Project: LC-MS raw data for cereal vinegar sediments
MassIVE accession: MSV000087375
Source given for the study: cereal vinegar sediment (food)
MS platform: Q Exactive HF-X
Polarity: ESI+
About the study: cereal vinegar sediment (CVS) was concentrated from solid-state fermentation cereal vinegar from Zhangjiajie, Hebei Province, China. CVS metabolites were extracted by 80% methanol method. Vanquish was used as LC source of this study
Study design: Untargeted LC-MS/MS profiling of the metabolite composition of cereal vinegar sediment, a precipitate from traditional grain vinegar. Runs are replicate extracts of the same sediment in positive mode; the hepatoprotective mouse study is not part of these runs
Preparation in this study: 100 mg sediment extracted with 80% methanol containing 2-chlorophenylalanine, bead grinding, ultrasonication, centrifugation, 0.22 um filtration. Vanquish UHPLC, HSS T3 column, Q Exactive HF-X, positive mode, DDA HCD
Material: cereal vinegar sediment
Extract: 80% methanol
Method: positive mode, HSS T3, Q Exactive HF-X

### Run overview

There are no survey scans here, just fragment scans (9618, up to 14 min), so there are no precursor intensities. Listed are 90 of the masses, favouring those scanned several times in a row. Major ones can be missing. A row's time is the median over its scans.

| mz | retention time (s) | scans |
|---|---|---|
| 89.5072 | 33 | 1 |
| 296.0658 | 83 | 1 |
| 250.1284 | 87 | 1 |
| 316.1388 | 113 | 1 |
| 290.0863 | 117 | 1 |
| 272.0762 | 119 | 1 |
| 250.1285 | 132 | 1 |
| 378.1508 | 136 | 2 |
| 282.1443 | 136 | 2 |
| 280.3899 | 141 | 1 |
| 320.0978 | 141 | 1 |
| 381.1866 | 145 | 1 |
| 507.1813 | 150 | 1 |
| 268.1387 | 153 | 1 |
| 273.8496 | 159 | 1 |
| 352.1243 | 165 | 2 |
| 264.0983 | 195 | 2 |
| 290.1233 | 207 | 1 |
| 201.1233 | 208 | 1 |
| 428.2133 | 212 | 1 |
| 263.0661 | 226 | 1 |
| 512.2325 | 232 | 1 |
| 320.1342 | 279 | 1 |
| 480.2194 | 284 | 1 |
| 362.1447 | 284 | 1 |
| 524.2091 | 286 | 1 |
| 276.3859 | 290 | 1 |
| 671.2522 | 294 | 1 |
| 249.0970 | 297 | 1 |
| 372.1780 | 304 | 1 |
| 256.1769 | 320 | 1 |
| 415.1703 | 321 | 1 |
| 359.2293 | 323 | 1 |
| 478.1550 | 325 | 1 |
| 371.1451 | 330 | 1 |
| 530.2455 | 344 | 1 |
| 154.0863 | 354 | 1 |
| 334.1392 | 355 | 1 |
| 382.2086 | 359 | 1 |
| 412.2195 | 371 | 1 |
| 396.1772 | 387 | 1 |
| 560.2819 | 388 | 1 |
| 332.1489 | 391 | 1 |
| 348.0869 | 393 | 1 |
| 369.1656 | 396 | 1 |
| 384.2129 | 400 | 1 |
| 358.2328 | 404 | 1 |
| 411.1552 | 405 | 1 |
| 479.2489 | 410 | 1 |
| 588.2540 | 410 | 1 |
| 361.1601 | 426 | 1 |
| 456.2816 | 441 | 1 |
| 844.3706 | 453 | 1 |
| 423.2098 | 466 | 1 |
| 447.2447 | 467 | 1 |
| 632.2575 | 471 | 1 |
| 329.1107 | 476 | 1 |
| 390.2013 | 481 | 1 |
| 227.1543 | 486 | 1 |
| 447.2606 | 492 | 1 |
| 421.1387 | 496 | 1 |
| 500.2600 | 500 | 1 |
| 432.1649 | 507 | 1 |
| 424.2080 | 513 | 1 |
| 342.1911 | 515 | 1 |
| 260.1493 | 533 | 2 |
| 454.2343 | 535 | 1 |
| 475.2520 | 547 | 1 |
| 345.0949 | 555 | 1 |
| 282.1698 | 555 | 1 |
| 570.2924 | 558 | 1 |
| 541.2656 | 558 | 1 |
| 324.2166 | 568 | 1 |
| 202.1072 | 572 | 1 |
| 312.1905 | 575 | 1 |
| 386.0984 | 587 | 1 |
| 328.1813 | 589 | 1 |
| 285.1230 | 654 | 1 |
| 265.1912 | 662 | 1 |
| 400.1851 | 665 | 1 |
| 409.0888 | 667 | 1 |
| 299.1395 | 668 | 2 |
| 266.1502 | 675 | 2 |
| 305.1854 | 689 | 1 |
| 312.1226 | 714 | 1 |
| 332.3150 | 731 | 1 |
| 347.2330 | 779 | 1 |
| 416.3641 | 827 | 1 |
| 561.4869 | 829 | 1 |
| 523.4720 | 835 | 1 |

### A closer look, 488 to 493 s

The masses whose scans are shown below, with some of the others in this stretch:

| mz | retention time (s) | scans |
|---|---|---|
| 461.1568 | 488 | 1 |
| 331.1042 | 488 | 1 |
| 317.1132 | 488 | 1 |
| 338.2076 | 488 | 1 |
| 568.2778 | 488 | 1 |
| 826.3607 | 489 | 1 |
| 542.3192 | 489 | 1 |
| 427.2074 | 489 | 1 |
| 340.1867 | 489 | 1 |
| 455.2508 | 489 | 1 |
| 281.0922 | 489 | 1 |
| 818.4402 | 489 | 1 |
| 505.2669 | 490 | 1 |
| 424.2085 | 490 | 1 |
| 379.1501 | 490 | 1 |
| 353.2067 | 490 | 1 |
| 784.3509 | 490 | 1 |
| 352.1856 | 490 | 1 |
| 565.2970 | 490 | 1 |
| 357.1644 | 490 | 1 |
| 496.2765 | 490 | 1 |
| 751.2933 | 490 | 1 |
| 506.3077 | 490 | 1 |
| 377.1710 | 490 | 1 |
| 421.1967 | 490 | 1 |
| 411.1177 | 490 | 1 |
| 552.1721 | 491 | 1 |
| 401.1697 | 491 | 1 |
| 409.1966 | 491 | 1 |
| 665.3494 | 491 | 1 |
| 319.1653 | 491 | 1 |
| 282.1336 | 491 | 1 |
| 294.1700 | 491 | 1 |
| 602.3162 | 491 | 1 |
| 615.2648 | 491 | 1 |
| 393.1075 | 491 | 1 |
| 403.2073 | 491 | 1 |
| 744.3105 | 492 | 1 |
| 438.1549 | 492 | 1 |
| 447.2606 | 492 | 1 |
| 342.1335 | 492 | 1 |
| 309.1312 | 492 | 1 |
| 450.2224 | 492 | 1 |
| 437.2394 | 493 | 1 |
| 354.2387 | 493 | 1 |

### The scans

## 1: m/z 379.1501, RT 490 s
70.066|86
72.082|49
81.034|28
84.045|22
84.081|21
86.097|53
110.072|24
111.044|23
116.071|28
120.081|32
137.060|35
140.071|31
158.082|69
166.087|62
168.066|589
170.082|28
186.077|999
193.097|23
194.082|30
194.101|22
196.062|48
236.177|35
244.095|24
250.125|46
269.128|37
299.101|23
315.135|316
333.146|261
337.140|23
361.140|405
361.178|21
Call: Ion C18H23N2O7+, likely [M+H]+ of C18H22N2O7; structure open. Likely class: Carboxylic acids and derivatives.
Peak assignments:
- 70.066 = C4H8N+
- 72.082 = C4H10N+
- 86.097 = C5H12N+
- 158.082 = C7H12NO3+
- 166.087 = C9H12NO2+
- 168.066 = C8H10NO3+
- 186.077 = C8H12NO4+ (C10H11NO3 lost)
- 196.062 = C9H10NO4+ (C9H13NO3 lost)
- 250.125 = C17H16NO+
- 315.135 = C17H19N2O4+ (CH2O2 + H2O lost)
- 333.146 = C17H21N2O5+ (CH2O2 lost)
- 361.140 = C18H21N2O6+ (H2O lost)

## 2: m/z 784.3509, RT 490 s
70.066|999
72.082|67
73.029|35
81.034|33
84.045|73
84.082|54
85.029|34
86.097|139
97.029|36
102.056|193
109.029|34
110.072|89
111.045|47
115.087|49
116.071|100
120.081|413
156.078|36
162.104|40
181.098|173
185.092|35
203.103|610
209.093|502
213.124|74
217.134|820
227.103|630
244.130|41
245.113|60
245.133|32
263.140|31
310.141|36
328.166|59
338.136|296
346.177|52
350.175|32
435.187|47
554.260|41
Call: Fragments with one fitting formula: 120.081 C8H10N+, 116.071 C5H10NO2+, 110.072 C5H8N3+, 102.056 C4H8NO2+, 86.097 C5H12N+, 84.082 C5H10N+, 72.082 C4H10N+, 70.066 C4H8N+. Possible markers: 120.081 (phenylalanine immonium), 70.066 (proline immonium).

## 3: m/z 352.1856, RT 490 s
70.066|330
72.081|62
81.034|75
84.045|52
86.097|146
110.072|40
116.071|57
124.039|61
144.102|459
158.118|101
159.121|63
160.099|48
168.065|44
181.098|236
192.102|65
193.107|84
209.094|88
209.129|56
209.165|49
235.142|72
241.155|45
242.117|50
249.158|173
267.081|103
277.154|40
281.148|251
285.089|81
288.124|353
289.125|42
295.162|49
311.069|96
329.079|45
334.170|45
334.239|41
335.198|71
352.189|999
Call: Fragments with one fitting formula: 144.102 C7H14NO2+, 116.071 C5H10NO2+, 110.072 C5H8N3+, 86.097 C5H12N+, 84.045 C4H6NO+, 81.034 C5H5O+, 72.081 C4H10N+, 70.066 C4H8N+. Possible markers: 86.097 (leucine or isoleucine immonium), 70.066 (proline immonium).

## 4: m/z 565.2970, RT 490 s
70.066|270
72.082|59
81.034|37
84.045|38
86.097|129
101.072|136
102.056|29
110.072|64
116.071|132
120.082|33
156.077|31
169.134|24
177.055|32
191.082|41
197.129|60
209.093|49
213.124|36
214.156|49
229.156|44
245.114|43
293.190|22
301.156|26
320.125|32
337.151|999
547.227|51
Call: Fragments with one fitting formula: 116.071 C5H10NO2+, 110.072 C5H8N3+, 101.072 C4H9N2O+, 86.097 C5H12N+, 70.066 C4H8N+. Possible markers: 70.066 (proline immonium).

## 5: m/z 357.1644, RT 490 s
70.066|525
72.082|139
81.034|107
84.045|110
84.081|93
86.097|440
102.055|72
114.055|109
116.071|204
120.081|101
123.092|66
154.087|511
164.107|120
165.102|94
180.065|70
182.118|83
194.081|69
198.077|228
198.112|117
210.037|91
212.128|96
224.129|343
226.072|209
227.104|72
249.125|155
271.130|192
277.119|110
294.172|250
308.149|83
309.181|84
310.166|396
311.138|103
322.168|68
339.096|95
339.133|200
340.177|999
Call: Ion formula probably C16H25N2O7+. A better scan would help confirm this.
Peak assignments:
- 70.066 = C4H8N+
- 72.082 = C4H10N+
- 81.034 = C5H5O+
- 84.045 = C4H6NO+
- 84.081 = C5H10N+
- 86.097 = C5H12N+
- 102.055 = C4H8NO2+
- 114.055 = C5H8NO2+
- 116.071 = C5H10NO2+
- 120.081 = C8H10N+
- 123.092 = C7H11N2+
- 154.087 = C8H12NO2+
- 164.107 = C10H14NO+ (C6H11NO6 lost)
- 165.102 = C9H13N2O+ (C7H12O6 lost)
- 180.065 = C9H10NO3+ (C7H15NO4 lost)
- 182.118 = C10H16NO2+ (C6H9NO5 lost)
- 194.081 = C10H12NO3+ (C6H13NO4 lost)
- 198.077 = C9H12NO4+ (C7H13NO3 lost)
- 198.112 = C10H16NO3+ (C6H9NO4 lost)
- 212.128 = C11H18NO3+ (C5H7NO4 lost)
- 224.129 = C12H18NO3+ (C4H7NO4 lost)
- 226.072 = C10H12NO5+ (C6H13NO2 lost)
- 227.104 = C10H15N2O4+ (C6H10O3 lost)
- 249.125 = C13H17N2O3+ (C3H8O4 lost)
- 271.130 = C12H19N2O5+ (C4H6O2 lost)
- 277.119 = C14H17N2O4+
- 311.138 = C15H21NO6+•
- 339.133 = C16H21NO7+•

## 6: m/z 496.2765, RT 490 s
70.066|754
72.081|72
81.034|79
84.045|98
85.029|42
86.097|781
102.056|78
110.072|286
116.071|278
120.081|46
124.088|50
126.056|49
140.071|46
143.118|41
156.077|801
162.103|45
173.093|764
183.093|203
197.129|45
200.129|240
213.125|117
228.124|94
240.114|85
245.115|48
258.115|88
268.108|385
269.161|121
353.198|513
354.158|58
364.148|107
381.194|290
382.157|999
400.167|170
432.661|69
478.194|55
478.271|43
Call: Ion formula probably C23H38N5O7+. Another ion of the same compound would help confirm this.
Peak assignments:
- 70.066 = C4H8N+
- 72.081 = C4H10N+
- 81.034 = C5H5O+
- 84.045 = C4H6NO+
- 85.029 = C4H5O2+
- 86.097 = C5H12N+
- 102.056 = C4H8NO2+
- 110.072 = C5H8N3+
- 116.071 = C5H10NO2+
- 120.081 = C8H10N+
- 124.088 = C6H10N3+
- 126.056 = C6H8NO2+
- 140.071 = C7H10NO2+
- 143.118 = C7H15N2O+
- 156.077 = C6H10N3O2+
- 162.103 = C9H12N3+
- 173.093 = C7H13N2O3+
- 183.093 = C12H11N2+
- 197.129 = C10H17N2O2+
- 200.129 = C10H18NO3+
- 213.125 = C10H17N2O3+
- 228.124 = C11H18NO4+
- 240.114 = C14H14N3O+
- 245.115 = C10H17N2O5+
- 354.158 = C17H24NO7+ (C6H14N4 lost)

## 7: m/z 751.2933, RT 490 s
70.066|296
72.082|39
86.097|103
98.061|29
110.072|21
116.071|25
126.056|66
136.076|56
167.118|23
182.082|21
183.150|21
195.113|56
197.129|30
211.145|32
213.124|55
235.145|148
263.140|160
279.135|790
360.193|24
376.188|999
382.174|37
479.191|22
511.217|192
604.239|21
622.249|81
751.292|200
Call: Ion formula probably C34H44N6NaO12+. Another ion of the same compound would help confirm this.
Peak assignments:
- 70.066 = C4H8N+
- 86.097 = C5H12N+
- 126.056 = C6H8NO2+
- 136.076 = C8H10NO+
- 195.113 = C10H15N2O2+
- 213.124 = C10H17N2O3+
- 235.145 = C13H19N2O2+
- 263.140 = C14H19N2O3+
- 376.188 = C19H26N3O5+
- 622.249 = C29H37N5NaO9+ (C5H7NO3 lost)
- 751.292 = C34H44N6NaO12+ precursor

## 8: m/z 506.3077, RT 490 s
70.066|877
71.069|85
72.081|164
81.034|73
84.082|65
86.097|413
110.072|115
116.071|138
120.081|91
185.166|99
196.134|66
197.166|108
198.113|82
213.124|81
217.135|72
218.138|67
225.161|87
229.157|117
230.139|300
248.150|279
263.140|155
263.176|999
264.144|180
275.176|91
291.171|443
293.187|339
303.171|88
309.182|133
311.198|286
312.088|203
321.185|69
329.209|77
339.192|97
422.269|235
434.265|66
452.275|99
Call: Fragments with one fitting formula: 120.081 C8H10N+, 116.071 C5H10NO2+, 110.072 C5H8N3+, 86.097 C5H12N+, 84.082 C5H10N+, 81.034 C5H5O+, 72.081 C4H10N+, 70.066 C4H8N+. Possible markers: 86.097 (leucine or isoleucine immonium), 70.066 (proline immonium).

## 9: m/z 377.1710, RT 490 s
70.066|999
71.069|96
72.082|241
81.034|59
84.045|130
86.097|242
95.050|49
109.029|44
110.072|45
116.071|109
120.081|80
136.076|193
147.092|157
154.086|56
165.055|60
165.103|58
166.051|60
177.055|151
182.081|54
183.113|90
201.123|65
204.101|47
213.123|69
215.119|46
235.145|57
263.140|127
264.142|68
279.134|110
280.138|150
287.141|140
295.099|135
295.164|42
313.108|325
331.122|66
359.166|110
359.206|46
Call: Ion C19H25N2O6+, likely [M+H]+ of C19H24N2O6; structure open.
Peak assignments:
- 70.066 = C4H8N+
- 72.082 = C4H10N+
- 81.034 = C5H5O+
- 84.045 = C4H6NO+
- 86.097 = C5H12N+
- 95.050 = C6H7O+
- 109.029 = C6H5O2+
- 116.071 = C5H10NO2+
- 120.081 = C8H10N+
- 136.076 = C8H10NO+
- 147.092 = C9H11N2+
- 165.055 = C9H9O3+
- 165.103 = C9H13N2O+
- 166.051 = C8H8NO3+
- 177.055 = C10H9O3+
- 182.081 = C9H12NO3+ (C10H13NO3 lost)
- 183.113 = C9H15N2O2+ (C10H10O4 lost)
- 215.119 = C13H15N2O+ (C6H10O5 lost)
- 235.145 = C13H19N2O2+ (C6H6O4 lost)
- 263.140 = C14H19N2O3+ (C5H6O3 lost)
- 279.134 = C14H19N2O4+ (C5H6O2 lost)
- 287.141 = C16H19N2O3+ (C3H6O3 lost)
- 295.099 = C18H15O4+
- 313.108 = C18H17O5+

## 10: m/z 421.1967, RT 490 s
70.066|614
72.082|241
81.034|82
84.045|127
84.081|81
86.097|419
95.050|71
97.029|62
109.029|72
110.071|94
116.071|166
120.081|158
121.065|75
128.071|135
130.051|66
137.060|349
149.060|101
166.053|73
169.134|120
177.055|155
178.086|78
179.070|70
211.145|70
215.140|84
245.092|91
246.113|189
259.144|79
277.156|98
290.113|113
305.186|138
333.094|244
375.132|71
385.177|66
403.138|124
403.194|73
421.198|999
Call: Ion formula probably C21H29N2O7+.
Peak assignments:
- 70.066 = C4H8N+
- 72.082 = C4H10N+
- 81.034 = C5H5O+
- 84.045 = C4H6NO+
- 84.081 = C5H10N+
- 86.097 = C5H12N+
- 95.050 = C6H7O+
- 97.029 = C5H5O2+
- 109.029 = C6H5O2+
- 116.071 = C5H10NO2+
- 120.081 = C8H10N+
- 121.065 = C8H9O+
- 128.071 = C6H10NO2+
- 130.051 = C5H8NO3+
- 137.060 = C8H9O2+
- 149.060 = C9H9O2+
- 166.053 = C11H6N2+•
- 169.134 = C9H17N2O+
- 177.055 = C10H9O3+
- 178.086 = C10H12NO2+
- 211.145 = C11H19N2O2+
- 215.140 = C10H19N2O3+
- 245.092 = C13H13N2O3+ (C8H16O4 lost)
- 246.113 = C14H16NO3+ (C7H13NO4 lost)
- 277.156 = C15H21N2O3+ (C6H8O4 lost)
- 290.113 = C11H18N2O7+•
- 375.132 = C19H21NO7+•
- 385.177 = C21H25N2O5+ (2 H2O lost)
- 421.198 = C21H29N2O7+ precursor

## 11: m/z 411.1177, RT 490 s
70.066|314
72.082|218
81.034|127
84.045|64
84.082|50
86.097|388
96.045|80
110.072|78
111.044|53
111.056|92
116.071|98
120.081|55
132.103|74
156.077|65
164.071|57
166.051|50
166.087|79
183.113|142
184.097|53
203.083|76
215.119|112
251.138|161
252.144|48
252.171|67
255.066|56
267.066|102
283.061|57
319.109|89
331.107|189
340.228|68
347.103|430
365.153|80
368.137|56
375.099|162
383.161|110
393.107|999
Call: Formula candidates: C14H16FN8O6+ 0.89. The first would be C14H15FN8O6 as [M+H]+. Under C14H16FN8O6+: fragment formulas: 393.107 C14H14FN8O5+, 375.099 C14H12FN8O4+, 347.103 C13H12FN8O3+, 283.061 C9H8FN6O4+, 166.087 C9H12NO2+, 156.077 C6H10N3O2+, 120.081 C8H10N+, 116.071 C5H10NO2+, 111.056 C5H7N2O+, 111.044 C6H7O2+, 110.072 C5H8N3+, 96.045 C5H6NO+, 86.097 C5H12N+, 84.082 C5H10N+, 84.045 C4H6NO+, 72.082 C4H10N+, 70.066 C4H8N+. Precursor loses 2 H2O to 375.099, CH2O2 + H2O to 347.103.

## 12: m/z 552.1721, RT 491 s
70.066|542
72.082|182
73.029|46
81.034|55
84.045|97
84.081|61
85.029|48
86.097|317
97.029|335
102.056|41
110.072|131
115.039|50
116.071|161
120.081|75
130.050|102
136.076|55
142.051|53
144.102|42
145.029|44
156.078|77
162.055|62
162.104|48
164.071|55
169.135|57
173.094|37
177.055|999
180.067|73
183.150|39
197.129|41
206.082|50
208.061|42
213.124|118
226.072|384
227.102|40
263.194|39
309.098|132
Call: Ion formula probably C25H30NO13+.
Peak assignments:
- 70.066 = C4H8N+
- 72.082 = C4H10N+
- 73.029 = C3H5O2+
- 81.034 = C5H5O+
- 84.045 = C4H6NO+
- 84.081 = C5H10N+
- 85.029 = C4H5O2+
- 86.097 = C5H12N+
- 97.029 = C5H5O2+
- 102.056 = C4H8NO2+
- 115.039 = C5H7O3+
- 116.071 = C5H10NO2+
- 120.081 = C8H10N+
- 130.050 = C5H8NO3+
- 136.076 = C8H10NO+
- 142.051 = C6H8NO3+
- 144.102 = C7H14NO2+
- 145.029 = C9H5O2+
- 162.055 = C9H8NO2+
- 164.071 = C9H10NO2+
- 177.055 = C10H9O3+
- 180.067 = C9H10NO3+
- 206.082 = C11H12NO3+
- 208.061 = C10H10NO4+
- 226.072 = C10H12NO5+
- 309.098 = C15H17O7+

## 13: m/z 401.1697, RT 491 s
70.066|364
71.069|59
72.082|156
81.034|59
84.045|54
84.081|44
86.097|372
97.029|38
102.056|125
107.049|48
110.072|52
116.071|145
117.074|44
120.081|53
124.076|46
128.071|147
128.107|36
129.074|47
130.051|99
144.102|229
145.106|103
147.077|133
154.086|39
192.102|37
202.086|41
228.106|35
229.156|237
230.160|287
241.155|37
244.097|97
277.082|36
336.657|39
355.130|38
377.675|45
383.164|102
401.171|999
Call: Ion formula probably C21H25N2O6+. A better scan would help confirm this.
Peak assignments:
- 70.066 = C4H8N+
- 72.082 = C4H10N+
- 81.034 = C5H5O+
- 84.045 = C4H6NO+
- 84.081 = C5H10N+
- 86.097 = C5H12N+
- 97.029 = C5H5O2+
- 102.056 = C4H8NO2+
- 107.049 = C7H7O+
- 116.071 = C5H10NO2+
- 120.081 = C8H10N+
- 124.076 = C7H10NO+
- 128.071 = C6H10NO2+
- 128.107 = C7H14NO+
- 130.051 = C5H8NO3+
- 144.102 = C7H14NO2+
- 147.077 = C5H11N2O3+
- 202.086 = C12H12NO2+ (C9H13NO4 lost)
- 244.097 = C14H14NO3+ (C7H11NO3 lost)
- 277.082 = C13H13N2O5+ (C8H12O lost)
- 355.130 = C19H19N2O5+ (C2H6O lost)
- 401.171 = C21H25N2O6+ precursor

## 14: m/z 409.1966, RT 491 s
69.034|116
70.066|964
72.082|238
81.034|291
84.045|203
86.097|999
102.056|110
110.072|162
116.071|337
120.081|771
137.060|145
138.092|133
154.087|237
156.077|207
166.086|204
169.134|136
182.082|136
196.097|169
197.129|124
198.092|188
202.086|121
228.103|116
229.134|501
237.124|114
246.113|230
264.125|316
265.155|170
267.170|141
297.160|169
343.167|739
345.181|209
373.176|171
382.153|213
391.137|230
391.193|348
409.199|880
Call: Formula candidates: C20H29N2O7+ 0.29; C19H26N6NaO3+ 0.26. Precursor loses C6H12O6 to 229.134. Fragments with one fitting formula: 154.087 C8H12NO2+, 138.092 C8H12NO+, 120.081 C8H10N+, 116.071 C5H10NO2+, 110.072 C5H8N3+, 102.056 C4H8NO2+, 86.097 C5H12N+, 84.045 C4H6NO+, 81.034 C5H5O+, 72.082 C4H10N+, 70.066 C4H8N+, 69.034 C4H5O+. Possible markers: 120.081 (phenylalanine immonium), 110.072 (histidine immonium), 86.097 (leucine or isoleucine immonium).

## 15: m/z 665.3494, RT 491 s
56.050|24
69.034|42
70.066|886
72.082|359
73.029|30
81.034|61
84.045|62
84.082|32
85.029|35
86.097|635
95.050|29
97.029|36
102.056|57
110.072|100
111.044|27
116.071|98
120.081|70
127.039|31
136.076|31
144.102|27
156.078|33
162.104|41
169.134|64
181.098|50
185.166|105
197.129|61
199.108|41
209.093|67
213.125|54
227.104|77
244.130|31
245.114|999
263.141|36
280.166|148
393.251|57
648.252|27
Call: Ion C31H49N6O10+, likely [M+H]+ of C31H48N6O10; structure open.
Peak assignments:
- 69.034 = C4H5O+
- 70.066 = C4H8N+
- 72.082 = C4H10N+
- 81.034 = C5H5O+
- 84.045 = C4H6NO+
- 86.097 = C5H12N+
- 102.056 = C4H8NO2+
- 110.072 = C5H8N3+
- 116.071 = C5H10NO2+
- 120.081 = C8H10N+
- 162.104 = C9H12N3+
- 169.134 = C9H17N2O+
- 181.098 = C9H13N2O2+
- 185.166 = C10H21N2O+
- 197.129 = C10H17N2O2+
- 199.108 = C9H15N2O3+
- 209.093 = C10H13N2O3+
- 213.125 = C10H17N2O3+
- 245.114 = C10H17N2O5+

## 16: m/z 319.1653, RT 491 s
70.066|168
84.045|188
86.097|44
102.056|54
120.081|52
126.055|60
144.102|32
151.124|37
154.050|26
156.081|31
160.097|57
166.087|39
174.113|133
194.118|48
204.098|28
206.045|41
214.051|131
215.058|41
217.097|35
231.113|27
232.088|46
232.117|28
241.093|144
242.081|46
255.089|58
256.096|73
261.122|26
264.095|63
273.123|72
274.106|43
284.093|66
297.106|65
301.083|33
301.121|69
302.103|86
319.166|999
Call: Ion formula probably C17H23N2O4+. A better scan would help confirm this.

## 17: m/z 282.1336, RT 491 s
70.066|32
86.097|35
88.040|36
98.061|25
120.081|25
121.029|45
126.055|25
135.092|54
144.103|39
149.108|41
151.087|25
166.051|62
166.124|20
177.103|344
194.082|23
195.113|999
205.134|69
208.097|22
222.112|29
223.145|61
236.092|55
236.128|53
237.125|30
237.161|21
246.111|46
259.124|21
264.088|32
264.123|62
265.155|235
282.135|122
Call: Ion formula C14H20NO5+; adduct and structure open. A better scan would help confirm this. Much of the strong signal is not assigned to this ion.

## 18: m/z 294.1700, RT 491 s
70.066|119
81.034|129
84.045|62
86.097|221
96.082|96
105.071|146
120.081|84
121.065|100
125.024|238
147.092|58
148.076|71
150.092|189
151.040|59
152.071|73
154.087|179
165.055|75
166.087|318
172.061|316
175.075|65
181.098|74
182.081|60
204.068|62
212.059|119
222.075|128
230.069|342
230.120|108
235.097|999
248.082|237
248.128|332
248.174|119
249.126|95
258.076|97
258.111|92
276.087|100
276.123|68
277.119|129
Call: Precursor loses C3H9N to 235.097. Fragments with one fitting formula: 154.087 C8H12NO2+, 150.092 C9H12NO+, 147.092 C9H11N2+, 125.024 C6H5O3+, 121.065 C8H9O+, 120.081 C8H10N+, 105.071 C8H9+, 96.082 C6H10N+, 86.097 C5H12N+, 84.045 C4H6NO+, 81.034 C5H5O+, 70.066 C4H8N+. Possible markers: 86.097 (leucine or isoleucine immonium).

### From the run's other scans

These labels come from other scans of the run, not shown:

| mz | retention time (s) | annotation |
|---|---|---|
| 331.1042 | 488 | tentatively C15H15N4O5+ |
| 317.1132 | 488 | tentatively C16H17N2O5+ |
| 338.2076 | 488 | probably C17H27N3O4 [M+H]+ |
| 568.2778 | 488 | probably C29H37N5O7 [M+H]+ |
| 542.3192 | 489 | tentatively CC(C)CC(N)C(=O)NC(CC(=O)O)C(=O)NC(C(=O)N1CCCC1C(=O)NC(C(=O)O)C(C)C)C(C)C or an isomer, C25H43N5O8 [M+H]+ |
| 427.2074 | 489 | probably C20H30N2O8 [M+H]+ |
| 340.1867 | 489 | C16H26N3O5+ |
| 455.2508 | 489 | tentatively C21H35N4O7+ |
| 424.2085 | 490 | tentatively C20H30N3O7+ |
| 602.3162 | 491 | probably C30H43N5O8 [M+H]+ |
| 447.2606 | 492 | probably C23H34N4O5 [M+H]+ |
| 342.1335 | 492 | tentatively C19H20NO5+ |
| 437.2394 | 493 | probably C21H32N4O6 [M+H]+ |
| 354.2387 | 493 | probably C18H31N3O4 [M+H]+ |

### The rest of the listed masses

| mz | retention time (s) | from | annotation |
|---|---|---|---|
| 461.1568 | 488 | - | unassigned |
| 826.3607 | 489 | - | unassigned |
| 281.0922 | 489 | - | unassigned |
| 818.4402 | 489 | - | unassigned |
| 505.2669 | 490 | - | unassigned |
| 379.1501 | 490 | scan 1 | probably C18H22N2O7 [M+H]+ |
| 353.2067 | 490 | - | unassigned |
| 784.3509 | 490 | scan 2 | unassigned |
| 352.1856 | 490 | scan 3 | unassigned |
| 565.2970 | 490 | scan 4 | unassigned |
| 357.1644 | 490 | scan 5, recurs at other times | tentatively C16H25N2O7+ (perhaps background, or a peak's tail) |
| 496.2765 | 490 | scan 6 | tentatively C23H38N5O7+ |
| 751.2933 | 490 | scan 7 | tentatively C34H44N6NaO12+ |
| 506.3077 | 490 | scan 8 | unassigned |
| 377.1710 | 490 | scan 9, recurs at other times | probably C19H24N2O6 [M+H]+ (perhaps background, or a peak's tail) |
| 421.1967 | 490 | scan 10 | tentatively C21H29N2O7+ |
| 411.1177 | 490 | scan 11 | unassigned |
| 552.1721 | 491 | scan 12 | tentatively C25H30NO13+ |
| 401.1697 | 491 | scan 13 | tentatively C21H25N2O6+ |
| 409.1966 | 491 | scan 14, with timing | probably [M+H-H2O]+ of the molecule that gives 427.2074 (C20H30N2O8) |
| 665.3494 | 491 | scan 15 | probably C31H48N6O10 [M+H]+ |
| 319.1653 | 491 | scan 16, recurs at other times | tentatively C17H23N2O4+ (perhaps background, or a peak's tail) |
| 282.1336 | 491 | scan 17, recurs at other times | probably C14H20NO5+ (the spectrum may be mixed) (perhaps background, or a peak's tail) |
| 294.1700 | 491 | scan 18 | unassigned |
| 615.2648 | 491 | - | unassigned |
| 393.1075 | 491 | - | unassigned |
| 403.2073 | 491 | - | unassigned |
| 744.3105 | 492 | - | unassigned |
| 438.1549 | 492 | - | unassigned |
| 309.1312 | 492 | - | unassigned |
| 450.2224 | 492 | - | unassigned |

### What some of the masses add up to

- At 489 s, 2 masses probably come from one molecule, C20H30N2O8: 427.2074 [M+H]+ and 409.1966 [M+H-H2O]+.